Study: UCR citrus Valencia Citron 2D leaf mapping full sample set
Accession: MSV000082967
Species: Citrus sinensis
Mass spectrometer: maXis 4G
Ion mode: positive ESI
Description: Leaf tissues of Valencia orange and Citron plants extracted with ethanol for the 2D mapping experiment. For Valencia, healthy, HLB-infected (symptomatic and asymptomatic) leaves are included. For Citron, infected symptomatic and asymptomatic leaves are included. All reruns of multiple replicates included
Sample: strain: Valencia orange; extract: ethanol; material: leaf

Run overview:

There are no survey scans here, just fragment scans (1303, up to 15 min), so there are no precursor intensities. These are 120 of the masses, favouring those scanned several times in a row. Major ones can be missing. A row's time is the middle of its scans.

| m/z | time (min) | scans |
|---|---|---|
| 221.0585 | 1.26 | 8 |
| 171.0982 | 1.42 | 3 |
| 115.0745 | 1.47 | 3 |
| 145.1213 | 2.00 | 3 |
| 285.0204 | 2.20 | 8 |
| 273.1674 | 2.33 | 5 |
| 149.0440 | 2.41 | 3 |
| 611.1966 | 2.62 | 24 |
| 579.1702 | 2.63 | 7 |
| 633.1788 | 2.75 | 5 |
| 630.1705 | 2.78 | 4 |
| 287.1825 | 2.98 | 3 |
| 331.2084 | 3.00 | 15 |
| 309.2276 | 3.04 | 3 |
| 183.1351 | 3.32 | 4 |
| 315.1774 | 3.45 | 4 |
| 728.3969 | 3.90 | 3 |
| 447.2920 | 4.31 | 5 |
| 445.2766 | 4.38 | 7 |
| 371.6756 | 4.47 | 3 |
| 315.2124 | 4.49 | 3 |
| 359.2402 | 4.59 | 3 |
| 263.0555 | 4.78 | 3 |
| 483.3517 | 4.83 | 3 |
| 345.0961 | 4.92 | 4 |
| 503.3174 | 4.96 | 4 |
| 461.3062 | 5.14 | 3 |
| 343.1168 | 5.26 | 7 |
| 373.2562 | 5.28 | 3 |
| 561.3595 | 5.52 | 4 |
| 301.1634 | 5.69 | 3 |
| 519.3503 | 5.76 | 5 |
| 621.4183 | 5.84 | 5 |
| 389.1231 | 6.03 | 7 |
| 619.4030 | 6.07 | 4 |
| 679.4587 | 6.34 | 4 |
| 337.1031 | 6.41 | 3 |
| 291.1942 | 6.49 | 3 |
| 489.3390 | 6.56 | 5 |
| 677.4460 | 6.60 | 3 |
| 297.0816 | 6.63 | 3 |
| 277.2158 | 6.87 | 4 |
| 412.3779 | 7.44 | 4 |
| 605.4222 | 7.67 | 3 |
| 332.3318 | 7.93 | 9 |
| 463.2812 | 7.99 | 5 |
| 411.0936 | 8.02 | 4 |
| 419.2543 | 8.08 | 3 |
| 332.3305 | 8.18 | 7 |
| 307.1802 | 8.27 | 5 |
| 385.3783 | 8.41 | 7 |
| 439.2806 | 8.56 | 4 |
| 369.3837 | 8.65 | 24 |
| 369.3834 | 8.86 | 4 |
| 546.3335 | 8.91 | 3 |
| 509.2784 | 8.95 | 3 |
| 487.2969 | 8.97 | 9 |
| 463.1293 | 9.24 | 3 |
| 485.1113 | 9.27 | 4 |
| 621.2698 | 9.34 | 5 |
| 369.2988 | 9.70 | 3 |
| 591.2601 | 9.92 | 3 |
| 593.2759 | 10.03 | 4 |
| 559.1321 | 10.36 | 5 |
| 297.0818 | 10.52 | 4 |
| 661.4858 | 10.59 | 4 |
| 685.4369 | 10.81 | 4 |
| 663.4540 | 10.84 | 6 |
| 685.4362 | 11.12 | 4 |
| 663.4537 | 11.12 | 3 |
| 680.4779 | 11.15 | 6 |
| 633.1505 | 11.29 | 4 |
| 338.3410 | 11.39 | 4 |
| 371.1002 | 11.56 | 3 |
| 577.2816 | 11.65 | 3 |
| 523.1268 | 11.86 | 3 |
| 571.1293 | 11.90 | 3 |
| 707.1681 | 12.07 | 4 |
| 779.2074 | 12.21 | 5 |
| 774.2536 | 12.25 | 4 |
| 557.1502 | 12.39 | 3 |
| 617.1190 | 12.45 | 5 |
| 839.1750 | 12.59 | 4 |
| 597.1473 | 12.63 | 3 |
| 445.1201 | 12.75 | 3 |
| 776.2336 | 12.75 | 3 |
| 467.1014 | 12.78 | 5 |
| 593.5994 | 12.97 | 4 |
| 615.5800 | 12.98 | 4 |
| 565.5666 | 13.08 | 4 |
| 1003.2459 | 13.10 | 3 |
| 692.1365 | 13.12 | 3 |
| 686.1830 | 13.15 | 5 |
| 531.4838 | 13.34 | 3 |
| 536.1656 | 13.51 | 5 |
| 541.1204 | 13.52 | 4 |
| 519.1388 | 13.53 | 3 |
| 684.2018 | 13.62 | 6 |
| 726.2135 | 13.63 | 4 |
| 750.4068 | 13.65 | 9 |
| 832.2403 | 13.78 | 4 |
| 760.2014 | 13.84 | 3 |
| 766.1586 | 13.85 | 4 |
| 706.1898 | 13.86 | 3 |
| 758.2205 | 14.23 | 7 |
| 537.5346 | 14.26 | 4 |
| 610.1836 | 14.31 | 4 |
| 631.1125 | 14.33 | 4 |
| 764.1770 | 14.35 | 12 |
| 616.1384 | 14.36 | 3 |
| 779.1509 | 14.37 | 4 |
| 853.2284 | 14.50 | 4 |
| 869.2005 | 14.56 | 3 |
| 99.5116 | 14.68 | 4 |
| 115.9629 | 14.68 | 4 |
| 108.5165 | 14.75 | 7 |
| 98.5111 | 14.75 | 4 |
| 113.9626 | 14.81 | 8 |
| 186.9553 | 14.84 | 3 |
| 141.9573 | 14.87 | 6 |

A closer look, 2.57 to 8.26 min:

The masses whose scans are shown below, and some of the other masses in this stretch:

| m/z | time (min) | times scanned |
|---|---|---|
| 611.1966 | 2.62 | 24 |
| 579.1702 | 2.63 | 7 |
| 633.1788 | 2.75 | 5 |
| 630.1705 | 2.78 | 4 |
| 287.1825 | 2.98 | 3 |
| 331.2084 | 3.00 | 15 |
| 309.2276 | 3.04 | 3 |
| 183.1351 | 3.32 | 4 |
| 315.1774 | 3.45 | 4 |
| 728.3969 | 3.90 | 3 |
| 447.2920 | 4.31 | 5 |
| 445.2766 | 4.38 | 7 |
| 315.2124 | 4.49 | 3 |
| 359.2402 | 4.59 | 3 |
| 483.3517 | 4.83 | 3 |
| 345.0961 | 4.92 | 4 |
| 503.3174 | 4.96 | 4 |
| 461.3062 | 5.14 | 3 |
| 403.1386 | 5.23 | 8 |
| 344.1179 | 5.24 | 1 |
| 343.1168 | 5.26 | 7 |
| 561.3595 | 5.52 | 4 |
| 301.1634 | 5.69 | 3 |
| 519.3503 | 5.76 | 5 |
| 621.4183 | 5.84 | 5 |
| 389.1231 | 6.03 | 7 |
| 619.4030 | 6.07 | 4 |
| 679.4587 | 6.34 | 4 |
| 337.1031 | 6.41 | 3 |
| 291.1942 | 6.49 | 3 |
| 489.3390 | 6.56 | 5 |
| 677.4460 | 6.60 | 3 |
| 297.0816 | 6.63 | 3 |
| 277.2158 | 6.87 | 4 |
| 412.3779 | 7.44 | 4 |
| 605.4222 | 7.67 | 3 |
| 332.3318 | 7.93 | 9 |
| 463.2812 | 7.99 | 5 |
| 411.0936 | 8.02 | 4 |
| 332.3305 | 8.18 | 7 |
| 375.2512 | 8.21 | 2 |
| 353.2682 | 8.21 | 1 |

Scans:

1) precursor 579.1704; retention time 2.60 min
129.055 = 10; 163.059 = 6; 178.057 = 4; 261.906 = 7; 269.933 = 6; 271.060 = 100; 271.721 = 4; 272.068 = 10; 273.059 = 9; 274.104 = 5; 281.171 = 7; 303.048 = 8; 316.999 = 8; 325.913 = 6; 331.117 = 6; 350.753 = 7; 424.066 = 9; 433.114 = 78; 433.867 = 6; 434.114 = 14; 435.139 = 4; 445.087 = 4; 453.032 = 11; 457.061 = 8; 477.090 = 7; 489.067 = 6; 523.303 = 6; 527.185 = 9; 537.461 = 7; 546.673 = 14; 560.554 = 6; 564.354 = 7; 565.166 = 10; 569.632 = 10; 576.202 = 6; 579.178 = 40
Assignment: Ion C27H31O14+, likely [M+H]+ of C27H30O14; structure open.
Fragment ions:
  457.061: C18H17O14+ (loss of C9H14)
  453.032: C18H13O14+ (loss of C9H18)
  435.139: C25H23O7+
  433.114: C21H21O10+ (loss of C6H10O4)
  331.117: C18H19O6+
  303.048: C15H11O7+
  273.059: C11H13O8+
  271.060: C15H11O5+
  163.059: C6H11O5+
  129.055: C6H9O3+

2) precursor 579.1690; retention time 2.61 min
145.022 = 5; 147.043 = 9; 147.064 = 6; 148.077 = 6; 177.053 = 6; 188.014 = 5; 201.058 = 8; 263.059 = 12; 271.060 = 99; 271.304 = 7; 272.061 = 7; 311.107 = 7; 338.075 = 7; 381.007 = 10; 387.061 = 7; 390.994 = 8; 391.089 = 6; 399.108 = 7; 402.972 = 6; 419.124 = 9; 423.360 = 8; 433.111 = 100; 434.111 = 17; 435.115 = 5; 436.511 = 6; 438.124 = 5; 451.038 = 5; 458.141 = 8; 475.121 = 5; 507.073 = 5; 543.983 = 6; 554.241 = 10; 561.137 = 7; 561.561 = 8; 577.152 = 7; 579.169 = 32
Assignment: Ion C27H31O14+, likely [M+H]+ of C27H30O14; structure open.
Fragment ions:
  579.169: C27H31O14+ precursor
  507.073: C22H19O14+ (loss of C5H12)
  475.121: C23H23O11+ (loss of C4H8O3)
  433.111: C21H21O10+ (loss of C6H10O4)
  399.108: C21H19O8+ (loss of C6H12O6)
  391.089: C15H19O12+ (loss of C12H12O2)
  381.007: C15H9O12+ (loss of C12H22O2)
  311.107: C22H15O2+
  271.060: C15H11O5+
  263.059: C6H15O11+
  201.058: C5H13O8+
  177.053: C10H9O3+
  147.064: C6H11O4+
  147.043: C9H7O2+
Candidates for C27H30O14 [M+H]+, with the chance of each:
  7% CC1OC(OC2C(Oc3ccc(-c4coc5cc(O)cc(O)c5c4=O)cc3)OC(CO)C(O)C2O)C(O)C(O)C1O
  6% Isorhoifolin, CC1OC(OCC2OC(Oc3cc(O)c4c(=O)cc(-c5ccc(O)cc5)oc4c3)C(O)C(O)C2O)C(O)C(O)C1O
  5% Spherobioside, CC1OC(OCC2OC(Oc3cc(O)c4c(=O)c(-c5ccc(O)cc5)coc4c3)C(O)C(O)C2O)C(O)C(O)C1O
  4% CC1OC(OCC2OC(Oc3ccc(-c4coc5cc(O)cc(O)c5c4=O)cc3)C(O)C(O)C2O)C(O)C(O)C1O
  3% Rhoifolin, CC1OC(OC2C(Oc3cc(O)c4c(=O)cc(-c5ccc(O)cc5)oc4c3)OC(CO)C(O)C2O)C(O)C(O)C1O
  75% none of these

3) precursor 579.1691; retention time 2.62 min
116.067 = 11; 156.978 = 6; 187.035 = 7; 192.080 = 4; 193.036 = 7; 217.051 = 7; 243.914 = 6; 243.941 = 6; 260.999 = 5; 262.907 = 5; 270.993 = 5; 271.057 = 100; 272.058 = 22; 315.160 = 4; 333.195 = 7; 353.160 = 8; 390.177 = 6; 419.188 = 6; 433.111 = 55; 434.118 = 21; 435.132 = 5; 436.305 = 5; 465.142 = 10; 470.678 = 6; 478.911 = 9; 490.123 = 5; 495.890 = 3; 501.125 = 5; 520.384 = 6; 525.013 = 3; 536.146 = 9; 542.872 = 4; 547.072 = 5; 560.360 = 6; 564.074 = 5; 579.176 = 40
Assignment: Ion formula C27H31O14+; adduct and structure open. This scan alone may not settle the call.

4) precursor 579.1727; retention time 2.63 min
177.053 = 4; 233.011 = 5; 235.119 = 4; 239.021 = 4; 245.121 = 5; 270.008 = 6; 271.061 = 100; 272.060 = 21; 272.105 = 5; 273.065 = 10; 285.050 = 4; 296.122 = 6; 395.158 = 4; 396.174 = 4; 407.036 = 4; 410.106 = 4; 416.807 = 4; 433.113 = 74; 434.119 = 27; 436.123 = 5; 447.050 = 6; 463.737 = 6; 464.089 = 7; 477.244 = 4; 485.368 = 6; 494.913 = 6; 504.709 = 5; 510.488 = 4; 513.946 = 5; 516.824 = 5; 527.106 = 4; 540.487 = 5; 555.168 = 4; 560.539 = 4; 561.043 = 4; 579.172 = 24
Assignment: Ion C27H31O14+, likely [M+H]+ of C27H30O14; structure open. This scan alone may not settle the call.
Fragment ions:
  579.172: C27H31O14+ precursor
  433.113: C21H21O10+ (loss of C6H10O4)
  271.061: C15H11O5+

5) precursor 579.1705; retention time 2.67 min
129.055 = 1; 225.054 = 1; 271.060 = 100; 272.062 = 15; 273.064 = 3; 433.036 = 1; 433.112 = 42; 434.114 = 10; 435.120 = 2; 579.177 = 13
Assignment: Tentatively Isorhoifolin, CC1OC(OCC2OC(Oc3cc(O)c4c(=O)cc(-c5ccc(O)cc5)oc4c3)C(O)C(O)C2O)C(O)C(O)C1O or a related isomer (C27H30O14, [M+H]+).
Fragment ions:
  433.112: C21H21O10+ (loss of C6H10O4)
  271.060: C15H11O5+

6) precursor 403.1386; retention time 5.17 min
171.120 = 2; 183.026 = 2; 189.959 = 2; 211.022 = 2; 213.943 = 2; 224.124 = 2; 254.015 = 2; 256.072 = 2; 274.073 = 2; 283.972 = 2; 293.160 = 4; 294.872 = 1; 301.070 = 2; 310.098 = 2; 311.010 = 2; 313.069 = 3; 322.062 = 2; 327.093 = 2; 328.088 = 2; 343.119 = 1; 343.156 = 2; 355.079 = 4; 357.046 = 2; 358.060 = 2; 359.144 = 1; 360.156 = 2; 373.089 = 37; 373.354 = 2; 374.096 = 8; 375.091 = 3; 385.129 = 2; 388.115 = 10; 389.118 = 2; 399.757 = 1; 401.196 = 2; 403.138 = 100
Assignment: Ion C21H23O8+, likely [M+H]+ of C21H22O8; structure open. Likely class: Flavonoids.
Fragment ions:
  403.138: C21H23O8+ precursor
  385.129: C21H21O7+ (loss of H2O)
  373.089: C19H17O8+ (loss of C2H6)
  355.079: C19H15O7+
  313.069: C17H13O6+ (loss of C4H10O2)
  301.070: C16H13O6+ (loss of C5H10O2)
  211.022: C9H7O6+ (loss of C12H16O2)
Candidates for C21H22O8 [M+H]+, with the chance of each:
  7% Nobiletin, COc1ccc(-c2cc(=O)c3c(OC)c(OC)c(OC)c(OC)c3o2)cc1OC
  5% COc1ccc(OC)c(-c2cc(=O)c3c(OC)c(OC)c(OC)c(OC)c3o2)c1
  4% Hexamethylquercetagetin, COc1ccc(-c2oc3cc(OC)c(OC)c(OC)c3c(=O)c2OC)cc1OC
  84% none of these

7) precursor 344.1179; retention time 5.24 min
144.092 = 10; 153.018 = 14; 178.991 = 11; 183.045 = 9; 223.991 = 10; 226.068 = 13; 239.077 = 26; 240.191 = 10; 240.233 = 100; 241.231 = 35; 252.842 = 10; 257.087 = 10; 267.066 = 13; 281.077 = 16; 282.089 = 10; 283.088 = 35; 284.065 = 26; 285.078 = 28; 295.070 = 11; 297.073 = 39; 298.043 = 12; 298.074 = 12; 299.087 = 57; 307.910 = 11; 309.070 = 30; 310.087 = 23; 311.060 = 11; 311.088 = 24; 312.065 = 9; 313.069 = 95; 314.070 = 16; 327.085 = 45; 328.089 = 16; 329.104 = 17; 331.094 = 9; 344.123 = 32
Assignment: Ion formula probably C19H19O6+. The selected precursor is its M+1 isotope peak.

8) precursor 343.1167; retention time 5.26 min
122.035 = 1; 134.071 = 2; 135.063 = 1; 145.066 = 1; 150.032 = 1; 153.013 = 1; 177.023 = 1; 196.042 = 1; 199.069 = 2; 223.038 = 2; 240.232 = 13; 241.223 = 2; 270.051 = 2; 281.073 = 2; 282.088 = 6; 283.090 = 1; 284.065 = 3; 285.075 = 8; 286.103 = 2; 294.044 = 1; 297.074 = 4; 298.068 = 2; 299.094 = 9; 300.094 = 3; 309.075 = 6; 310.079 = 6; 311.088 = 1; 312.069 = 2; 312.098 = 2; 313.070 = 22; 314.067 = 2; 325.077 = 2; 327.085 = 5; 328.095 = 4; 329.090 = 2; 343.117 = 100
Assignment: [M+H]+ of C19H18O6: Scutellarein tetramethyl ether, COc1ccc(-c2cc(=O)c3c(OC)c(OC)c(OC)cc3o2)cc1, or an isomer much like it. Likely class: Flavonoids.
Fragment ions:
  343.117: C19H19O6+ precursor
  327.085: C18H15O6+ (loss of CH4)
  313.070: C17H13O6+ (loss of C2H6)
  311.088: C18H15O5+ (loss of CH4O)
  309.075: C18H13O5+
  297.074: C17H13O5+ (loss of C2H6O)
  285.075: C16H13O5+ (loss of C3H6O)
Candidates for C19H18O6 [M+H]+, with the chance of each:
  38% Scutellarein tetramethyl ether, COc1ccc(-c2cc(=O)c3c(OC)c(OC)c(OC)cc3o2)cc1
  3% 2-(4-hydroxy-3-methylphenyl)-5,6,7-trimethoxychromen-4-one, COc1cc2oc(-c3ccc(O)c(C)c3)cc(=O)c2c(OC)c1OC
  59% none of these

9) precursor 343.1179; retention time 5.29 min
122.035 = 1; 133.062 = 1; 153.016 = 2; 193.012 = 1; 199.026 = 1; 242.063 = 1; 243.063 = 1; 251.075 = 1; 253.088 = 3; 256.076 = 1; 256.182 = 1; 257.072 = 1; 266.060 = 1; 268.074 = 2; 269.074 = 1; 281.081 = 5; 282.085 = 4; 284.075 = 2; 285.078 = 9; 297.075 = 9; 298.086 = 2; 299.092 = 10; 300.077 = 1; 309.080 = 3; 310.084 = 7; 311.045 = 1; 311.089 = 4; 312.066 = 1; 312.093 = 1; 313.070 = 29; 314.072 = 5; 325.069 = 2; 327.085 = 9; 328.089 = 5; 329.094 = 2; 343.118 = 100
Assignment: [M+H]+ of C19H18O6: Scutellarein tetramethyl ether, COc1ccc(-c2cc(=O)c3c(OC)c(OC)c(OC)cc3o2)cc1, or an isomer much like it. Likely class: Flavonoids.
Fragment ions:
  343.118: C19H19O6+ precursor
  327.085: C18H15O6+ (loss of CH4)
  313.070: C17H13O6+ (loss of C2H6)
  311.089: C18H15O5+ (loss of CH4O)
  299.092: C17H15O5+ (loss of C2H4O)
  297.075: C17H13O5+ (loss of C2H6O)
  281.081: C17H13O4+ (loss of C2H6O2)
Candidates for C19H18O6 [M+H]+, with the chance of each:
  39% Scutellarein tetramethyl ether, COc1ccc(-c2cc(=O)c3c(OC)c(OC)c(OC)cc3o2)cc1
  3% 2-(4-hydroxy-3-methylphenyl)-5,6,7-trimethoxychromen-4-one, COc1cc2oc(-c3ccc(O)c(C)c3)cc(=O)c2c(OC)c1OC
  58% none of these

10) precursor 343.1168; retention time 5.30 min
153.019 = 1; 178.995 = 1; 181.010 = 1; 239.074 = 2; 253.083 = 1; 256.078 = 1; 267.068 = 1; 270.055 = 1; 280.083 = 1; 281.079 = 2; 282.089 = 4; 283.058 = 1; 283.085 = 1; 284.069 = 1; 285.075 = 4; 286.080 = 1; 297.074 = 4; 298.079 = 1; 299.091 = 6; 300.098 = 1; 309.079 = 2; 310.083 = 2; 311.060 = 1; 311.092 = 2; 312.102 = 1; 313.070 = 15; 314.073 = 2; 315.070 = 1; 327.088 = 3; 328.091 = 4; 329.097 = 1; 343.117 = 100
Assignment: [M+H]+, C19H18O6, COc1ccc(-c2cc(=O)c3c(OC)c(OC)c(OC)cc3o2)cc1, Scutellarein tetramethyl ether [level 2]. Class: Phenylpropanoids and polyketides > Flavonoids.
Fragment ions:
  343.117: C19H19O6+ precursor
  327.088: C18H15O6+ (loss of CH4)
  313.070: C17H13O6+ (loss of C2H6)
  311.092: C18H15O5+ (loss of CH4O)
  299.091: C17H15O5+ (loss of C2H4O)
  297.074: C17H13O5+ (loss of C2H6O)
  285.075: C16H13O5+ (loss of C3H6O)
  283.058: C16H11O5+ (loss of C3H8O)
  281.079: C17H13O4+ (loss of C2H6O2)

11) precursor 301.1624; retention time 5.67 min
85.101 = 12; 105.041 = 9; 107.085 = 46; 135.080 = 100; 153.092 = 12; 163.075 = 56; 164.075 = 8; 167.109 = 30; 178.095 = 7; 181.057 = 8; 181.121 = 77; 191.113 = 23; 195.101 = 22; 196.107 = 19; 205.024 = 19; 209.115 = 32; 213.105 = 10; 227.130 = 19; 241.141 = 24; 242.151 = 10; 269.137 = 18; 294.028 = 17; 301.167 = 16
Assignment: Ion C15H25O6+, likely [M+H]+ of C15H24O6; structure open.
Fragment ions:
  301.167: C15H25O6+ precursor
  269.137: C14H21O5+ (loss of CH4O)
  241.141: C13H21O4+ (loss of C2H4O2)
  195.101: C11H15O3+ (loss of C4H10O3)
  181.121: C11H17O2+ (loss of C4H8O4)
  163.075: C10H11O2+
  135.080: C9H11O+ (loss of C6H14O5)
  107.085: C8H11+ (loss of C7H14O6)
  85.101: C6H13+

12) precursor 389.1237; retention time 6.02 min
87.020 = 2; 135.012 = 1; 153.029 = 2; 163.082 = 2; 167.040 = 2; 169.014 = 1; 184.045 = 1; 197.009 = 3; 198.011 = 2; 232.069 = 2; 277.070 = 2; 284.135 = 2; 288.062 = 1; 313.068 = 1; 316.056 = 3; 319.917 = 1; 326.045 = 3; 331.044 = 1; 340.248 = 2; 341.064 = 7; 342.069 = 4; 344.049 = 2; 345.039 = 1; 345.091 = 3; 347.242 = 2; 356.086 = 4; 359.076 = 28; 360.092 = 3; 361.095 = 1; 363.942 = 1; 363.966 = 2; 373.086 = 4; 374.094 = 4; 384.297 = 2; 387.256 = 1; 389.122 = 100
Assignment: Ion C20H21O8+, likely [M+H]+ of C20H20O8; structure open. Likely class: Flavonoids.
Fragment ions:
  389.122: C20H21O8+ precursor
  359.076: C18H15O8+ (loss of C2H6)
  341.064: C18H13O7+
  331.044: C16H11O8+ (loss of C4H10)
  313.068: C17H13O6+ (loss of C3H8O2)
  277.070: C14H13O6+ (loss of C6H8O2)
  197.009: C8H5O6+ (loss of C12H16O2)
Candidates for C20H20O8 [M+H]+, with the chance of each:
  19% 5-Demethylnobiletin, COc1ccc(-c2cc(=O)c3c(O)c(OC)c(OC)c(OC)c3o2)cc1OC
  5% UNII-8YB4C23QVN, COc1ccc(-c2cc(=O)c3c(OC)c(OC)c(O)c(OC)c3o2)cc1OC
  76% none of these

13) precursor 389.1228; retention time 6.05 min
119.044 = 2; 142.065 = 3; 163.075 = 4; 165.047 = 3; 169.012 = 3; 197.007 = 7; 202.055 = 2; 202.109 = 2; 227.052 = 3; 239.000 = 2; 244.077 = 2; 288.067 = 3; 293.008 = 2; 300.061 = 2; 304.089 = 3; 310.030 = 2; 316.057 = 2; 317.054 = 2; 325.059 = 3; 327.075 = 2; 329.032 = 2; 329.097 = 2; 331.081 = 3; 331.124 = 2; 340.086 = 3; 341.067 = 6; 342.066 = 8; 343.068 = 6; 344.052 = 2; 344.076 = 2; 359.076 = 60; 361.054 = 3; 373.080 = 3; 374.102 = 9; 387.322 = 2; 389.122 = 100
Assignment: Ion C20H21O8+, likely [M+H]+ of C20H20O8; structure open. Likely class: Flavonoids.
Fragment ions:
  389.122: C20H21O8+ precursor
  359.076: C18H15O8+ (loss of C2H6)
  341.067: C18H13O7+
  331.081: C17H15O7+ (loss of C3H6O)
  197.007: C8H5O6+ (loss of C12H16O2)
  169.012: C7H5O5+
  163.075: C10H11O2+
Candidates for C20H20O8 [M+H]+, with the chance of each:
  15% UNII-8YB4C23QVN, COc1ccc(-c2cc(=O)c3c(OC)c(OC)c(O)c(OC)c3o2)cc1OC
  6% 5-Demethylnobiletin, COc1ccc(-c2cc(=O)c3c(O)c(OC)c(OC)c(OC)c3o2)cc1OC
  79% none of these

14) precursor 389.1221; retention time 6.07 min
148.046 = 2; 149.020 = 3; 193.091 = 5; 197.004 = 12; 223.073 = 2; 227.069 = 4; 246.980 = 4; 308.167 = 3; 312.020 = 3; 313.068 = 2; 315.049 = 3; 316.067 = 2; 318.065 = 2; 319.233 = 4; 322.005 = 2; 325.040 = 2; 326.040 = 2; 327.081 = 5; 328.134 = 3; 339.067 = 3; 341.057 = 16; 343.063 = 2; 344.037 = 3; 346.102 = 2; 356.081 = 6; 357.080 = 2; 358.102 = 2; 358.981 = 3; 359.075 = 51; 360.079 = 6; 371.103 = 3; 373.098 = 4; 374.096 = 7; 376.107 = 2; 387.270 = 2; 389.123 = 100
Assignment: Ion C20H21O8+, likely [M+H]+ of C20H20O8; structure open. Likely class: Flavonoids.
Fragment ions:
  389.123: C20H21O8+ precursor
  359.075: C18H15O8+ (loss of C2H6)
  315.049: C16H11O7+ (loss of C4H10O)
  313.068: C17H13O6+ (loss of C3H8O2)
  227.069: C14H11O3+ (loss of C6H10O5)
  223.073: C15H11O2+ (loss of C5H10O6)
Candidates for C20H20O8 [M+H]+, with the chance of each:
  10% Myricetin 3,7,3',4',5'-O-Methylether, COc1cc(O)c2c(=O)c(OC)c(-c3cc(OC)c(OC)c(OC)c3)oc2c1
  8% 5-Demethylnobiletin, COc1ccc(-c2cc(=O)c3c(O)c(OC)c(OC)c(OC)c3o2)cc1OC
  4% UNII-8YB4C23QVN, COc1ccc(-c2cc(=O)c3c(OC)c(OC)c(O)c(OC)c3o2)cc1OC
  3% 4'-hydroxy-3',5,6,7,8-pentamethoxyflavone, COc1cc(-c2cc(=O)c3c(OC)c(OC)c(OC)c(OC)c3o2)ccc1O
  75% none of these

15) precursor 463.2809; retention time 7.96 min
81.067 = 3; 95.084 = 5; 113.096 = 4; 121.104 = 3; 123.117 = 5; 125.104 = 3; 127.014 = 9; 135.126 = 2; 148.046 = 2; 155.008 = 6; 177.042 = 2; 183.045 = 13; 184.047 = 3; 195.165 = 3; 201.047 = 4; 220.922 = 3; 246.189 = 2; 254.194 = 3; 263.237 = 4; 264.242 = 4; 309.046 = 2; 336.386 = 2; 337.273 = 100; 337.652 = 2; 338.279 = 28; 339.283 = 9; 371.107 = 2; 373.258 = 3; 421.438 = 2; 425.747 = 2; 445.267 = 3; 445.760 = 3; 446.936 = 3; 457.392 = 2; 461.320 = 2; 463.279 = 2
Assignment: Ion C23H44O7P+, likely [M+H]+ of C23H43O7P; structure open. Likely class: Glycerophospholipids.
Fragment ions:
  463.279: C23H44O7P+ precursor
  337.273: C21H37O3+ (loss of C2H7O4P)
  183.045: C12H7O2+
  127.014: C2H8O4P+
  123.117: C9H15+
  95.084: C7H11+
Candidates for C23H43O7P [M+H]+, with the chance of each:
  50% CCCCCC=CCC=CCCCCCCCC(=O)OCC(O)COP(=O)(O)OCC
  4% CCCCCC=CCC=CCCCCCCCC(=O)OCC(O)COP(=O)(OC)OC (in silico)
  3% CCCCCC=CCC=CCCCCCCCC(=O)OC(CO)COP(=O)(O)OCC (in silico)
  43% none of these

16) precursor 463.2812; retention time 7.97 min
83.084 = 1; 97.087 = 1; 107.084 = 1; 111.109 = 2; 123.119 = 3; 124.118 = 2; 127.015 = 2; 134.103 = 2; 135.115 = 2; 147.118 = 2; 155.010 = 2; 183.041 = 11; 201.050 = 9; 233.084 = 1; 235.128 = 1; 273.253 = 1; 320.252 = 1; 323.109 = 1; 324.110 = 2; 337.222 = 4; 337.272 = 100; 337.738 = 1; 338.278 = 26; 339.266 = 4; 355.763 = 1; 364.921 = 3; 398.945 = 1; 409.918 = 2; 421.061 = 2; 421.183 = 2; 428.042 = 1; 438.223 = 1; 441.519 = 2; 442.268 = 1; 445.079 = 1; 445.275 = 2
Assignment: Ion C23H44O7P+, likely [M+H]+ of C23H43O7P; structure open. Likely class: Glycerophospholipids.
Fragment ions:
  337.272: C21H37O3+ (loss of C2H7O4P)
  201.050: C5H14O6P+
  183.041: C5H12O5P+
Candidates for C23H43O7P [M+H]+, with the chance of each:
  50% CCCCCC=CCC=CCCCCCCCC(=O)OCC(O)COP(=O)(O)OCC
  4% CCCCCC=CCC=CCCCCCCCC(=O)OCC(O)COP(=O)(OC)OC (in silico)
  3% CCCCCC=CCC=CCCCCCCCC(=O)OC(CO)COP(=O)(O)OCC (in silico)
  43% none of these

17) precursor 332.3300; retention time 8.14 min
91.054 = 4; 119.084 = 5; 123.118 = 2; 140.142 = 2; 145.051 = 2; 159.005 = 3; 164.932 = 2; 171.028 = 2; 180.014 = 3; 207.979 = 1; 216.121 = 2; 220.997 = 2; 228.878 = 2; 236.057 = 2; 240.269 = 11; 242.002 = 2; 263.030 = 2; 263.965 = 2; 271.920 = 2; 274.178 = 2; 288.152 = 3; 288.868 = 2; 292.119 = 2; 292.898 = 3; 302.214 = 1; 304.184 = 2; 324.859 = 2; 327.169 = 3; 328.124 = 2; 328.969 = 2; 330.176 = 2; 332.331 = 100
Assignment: Tentatively Benzyl-dimethyl-tetradecylammonium, CCCCCCCCCCCCCC[N+](C)(C)Cc1ccccc1 or a related isomer (C23H42N, [M]+).

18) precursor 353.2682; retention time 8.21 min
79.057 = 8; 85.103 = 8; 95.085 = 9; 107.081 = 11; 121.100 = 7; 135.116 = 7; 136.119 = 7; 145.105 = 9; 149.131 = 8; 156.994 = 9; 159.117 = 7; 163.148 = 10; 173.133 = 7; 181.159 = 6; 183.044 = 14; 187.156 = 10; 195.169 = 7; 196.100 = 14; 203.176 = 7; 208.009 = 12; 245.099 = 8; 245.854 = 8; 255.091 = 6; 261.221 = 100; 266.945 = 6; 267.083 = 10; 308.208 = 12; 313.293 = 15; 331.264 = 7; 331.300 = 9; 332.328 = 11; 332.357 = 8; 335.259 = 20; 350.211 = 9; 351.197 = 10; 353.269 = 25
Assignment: Ion C21H37O4+, likely [M+H]+ of C21H36O4; structure open.
Fragment ions:
  353.269: C21H37O4+ precursor
  335.259: C21H35O3+ (loss of H2O)
  261.221: C18H29O+ (loss of C3H8O3)
  181.159: C12H21O+ (loss of C9H16O3)
  173.133: C13H17+
  163.148: C12H19+ (loss of C9H18O4)
  159.117: C12H15+
  149.131: C11H17+
  135.116: C10H15+
  121.100: C9H13+
  95.085: C7H11+

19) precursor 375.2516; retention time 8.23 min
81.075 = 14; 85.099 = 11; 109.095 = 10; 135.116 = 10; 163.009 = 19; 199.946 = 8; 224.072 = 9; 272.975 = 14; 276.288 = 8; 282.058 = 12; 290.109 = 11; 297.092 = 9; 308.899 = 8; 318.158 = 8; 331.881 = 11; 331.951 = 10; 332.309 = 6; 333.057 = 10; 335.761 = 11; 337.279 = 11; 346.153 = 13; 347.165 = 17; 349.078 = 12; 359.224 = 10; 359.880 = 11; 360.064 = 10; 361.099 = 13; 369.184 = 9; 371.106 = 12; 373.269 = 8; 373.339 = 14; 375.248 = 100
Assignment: Elutes with scan 18, and the two masses fit one molecule, C21H36O4, as [M+H]+ there and [M+Na]+ here. So this ion is probably C21H36NaO4+.

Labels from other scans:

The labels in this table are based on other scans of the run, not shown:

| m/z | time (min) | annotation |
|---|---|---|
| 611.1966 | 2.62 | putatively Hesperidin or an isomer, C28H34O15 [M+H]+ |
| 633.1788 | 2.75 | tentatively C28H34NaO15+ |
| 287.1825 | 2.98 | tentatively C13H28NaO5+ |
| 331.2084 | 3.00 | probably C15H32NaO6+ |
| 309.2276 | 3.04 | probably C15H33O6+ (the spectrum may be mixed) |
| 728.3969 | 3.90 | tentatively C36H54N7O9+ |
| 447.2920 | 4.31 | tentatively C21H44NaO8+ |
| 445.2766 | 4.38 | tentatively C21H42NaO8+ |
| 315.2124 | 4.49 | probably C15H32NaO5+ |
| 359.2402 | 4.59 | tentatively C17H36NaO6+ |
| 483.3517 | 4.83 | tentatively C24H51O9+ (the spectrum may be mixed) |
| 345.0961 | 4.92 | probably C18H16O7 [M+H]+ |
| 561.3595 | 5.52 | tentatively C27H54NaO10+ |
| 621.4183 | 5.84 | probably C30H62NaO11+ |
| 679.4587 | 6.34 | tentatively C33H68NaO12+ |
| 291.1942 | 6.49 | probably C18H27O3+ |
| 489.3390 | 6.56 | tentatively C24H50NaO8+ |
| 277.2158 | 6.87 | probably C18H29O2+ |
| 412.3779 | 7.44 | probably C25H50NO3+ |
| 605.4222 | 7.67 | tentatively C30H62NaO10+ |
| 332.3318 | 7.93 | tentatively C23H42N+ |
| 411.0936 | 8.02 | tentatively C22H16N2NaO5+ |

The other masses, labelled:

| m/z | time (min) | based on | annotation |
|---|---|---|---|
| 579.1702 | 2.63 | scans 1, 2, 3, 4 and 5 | tentatively Isorhoifolin or an isomer, C27H30O14 [M+H]+ |
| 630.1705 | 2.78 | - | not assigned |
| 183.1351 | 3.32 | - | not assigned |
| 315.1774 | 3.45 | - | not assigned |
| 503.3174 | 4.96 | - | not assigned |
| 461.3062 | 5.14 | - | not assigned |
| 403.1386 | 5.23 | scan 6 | probably C21H22O8 [M+H]+ |
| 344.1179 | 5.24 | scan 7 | perhaps an isotope peak of C19H19O6+ |
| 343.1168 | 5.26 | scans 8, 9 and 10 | Scutellarein tetramethyl ether or an isomer, C19H18O6 [M+H]+ |
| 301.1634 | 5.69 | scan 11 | probably C15H24O6 [M+H]+ |
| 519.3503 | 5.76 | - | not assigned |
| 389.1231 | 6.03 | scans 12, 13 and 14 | probably C20H20O8 [M+H]+ |
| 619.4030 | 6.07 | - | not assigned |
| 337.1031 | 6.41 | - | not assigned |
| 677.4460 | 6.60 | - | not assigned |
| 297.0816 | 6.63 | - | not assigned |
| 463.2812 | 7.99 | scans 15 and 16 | probably C23H43O7P [M+H]+ |
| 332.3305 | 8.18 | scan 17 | tentatively Benzyl-dimethyl-tetradecylammonium or an isomer, C23H42N [M]+, usually a lab contaminant |
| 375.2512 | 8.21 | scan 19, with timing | probably [M+Na]+ of the molecule that gives 353.2682 (C21H36O4) |
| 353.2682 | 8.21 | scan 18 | probably C21H36O4 [M+H]+ |

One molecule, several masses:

- At 8.21 min, 2 masses probably come from one molecule, C21H36O4: 353.2682 [M+H]+ and 375.2512 [M+Na]+.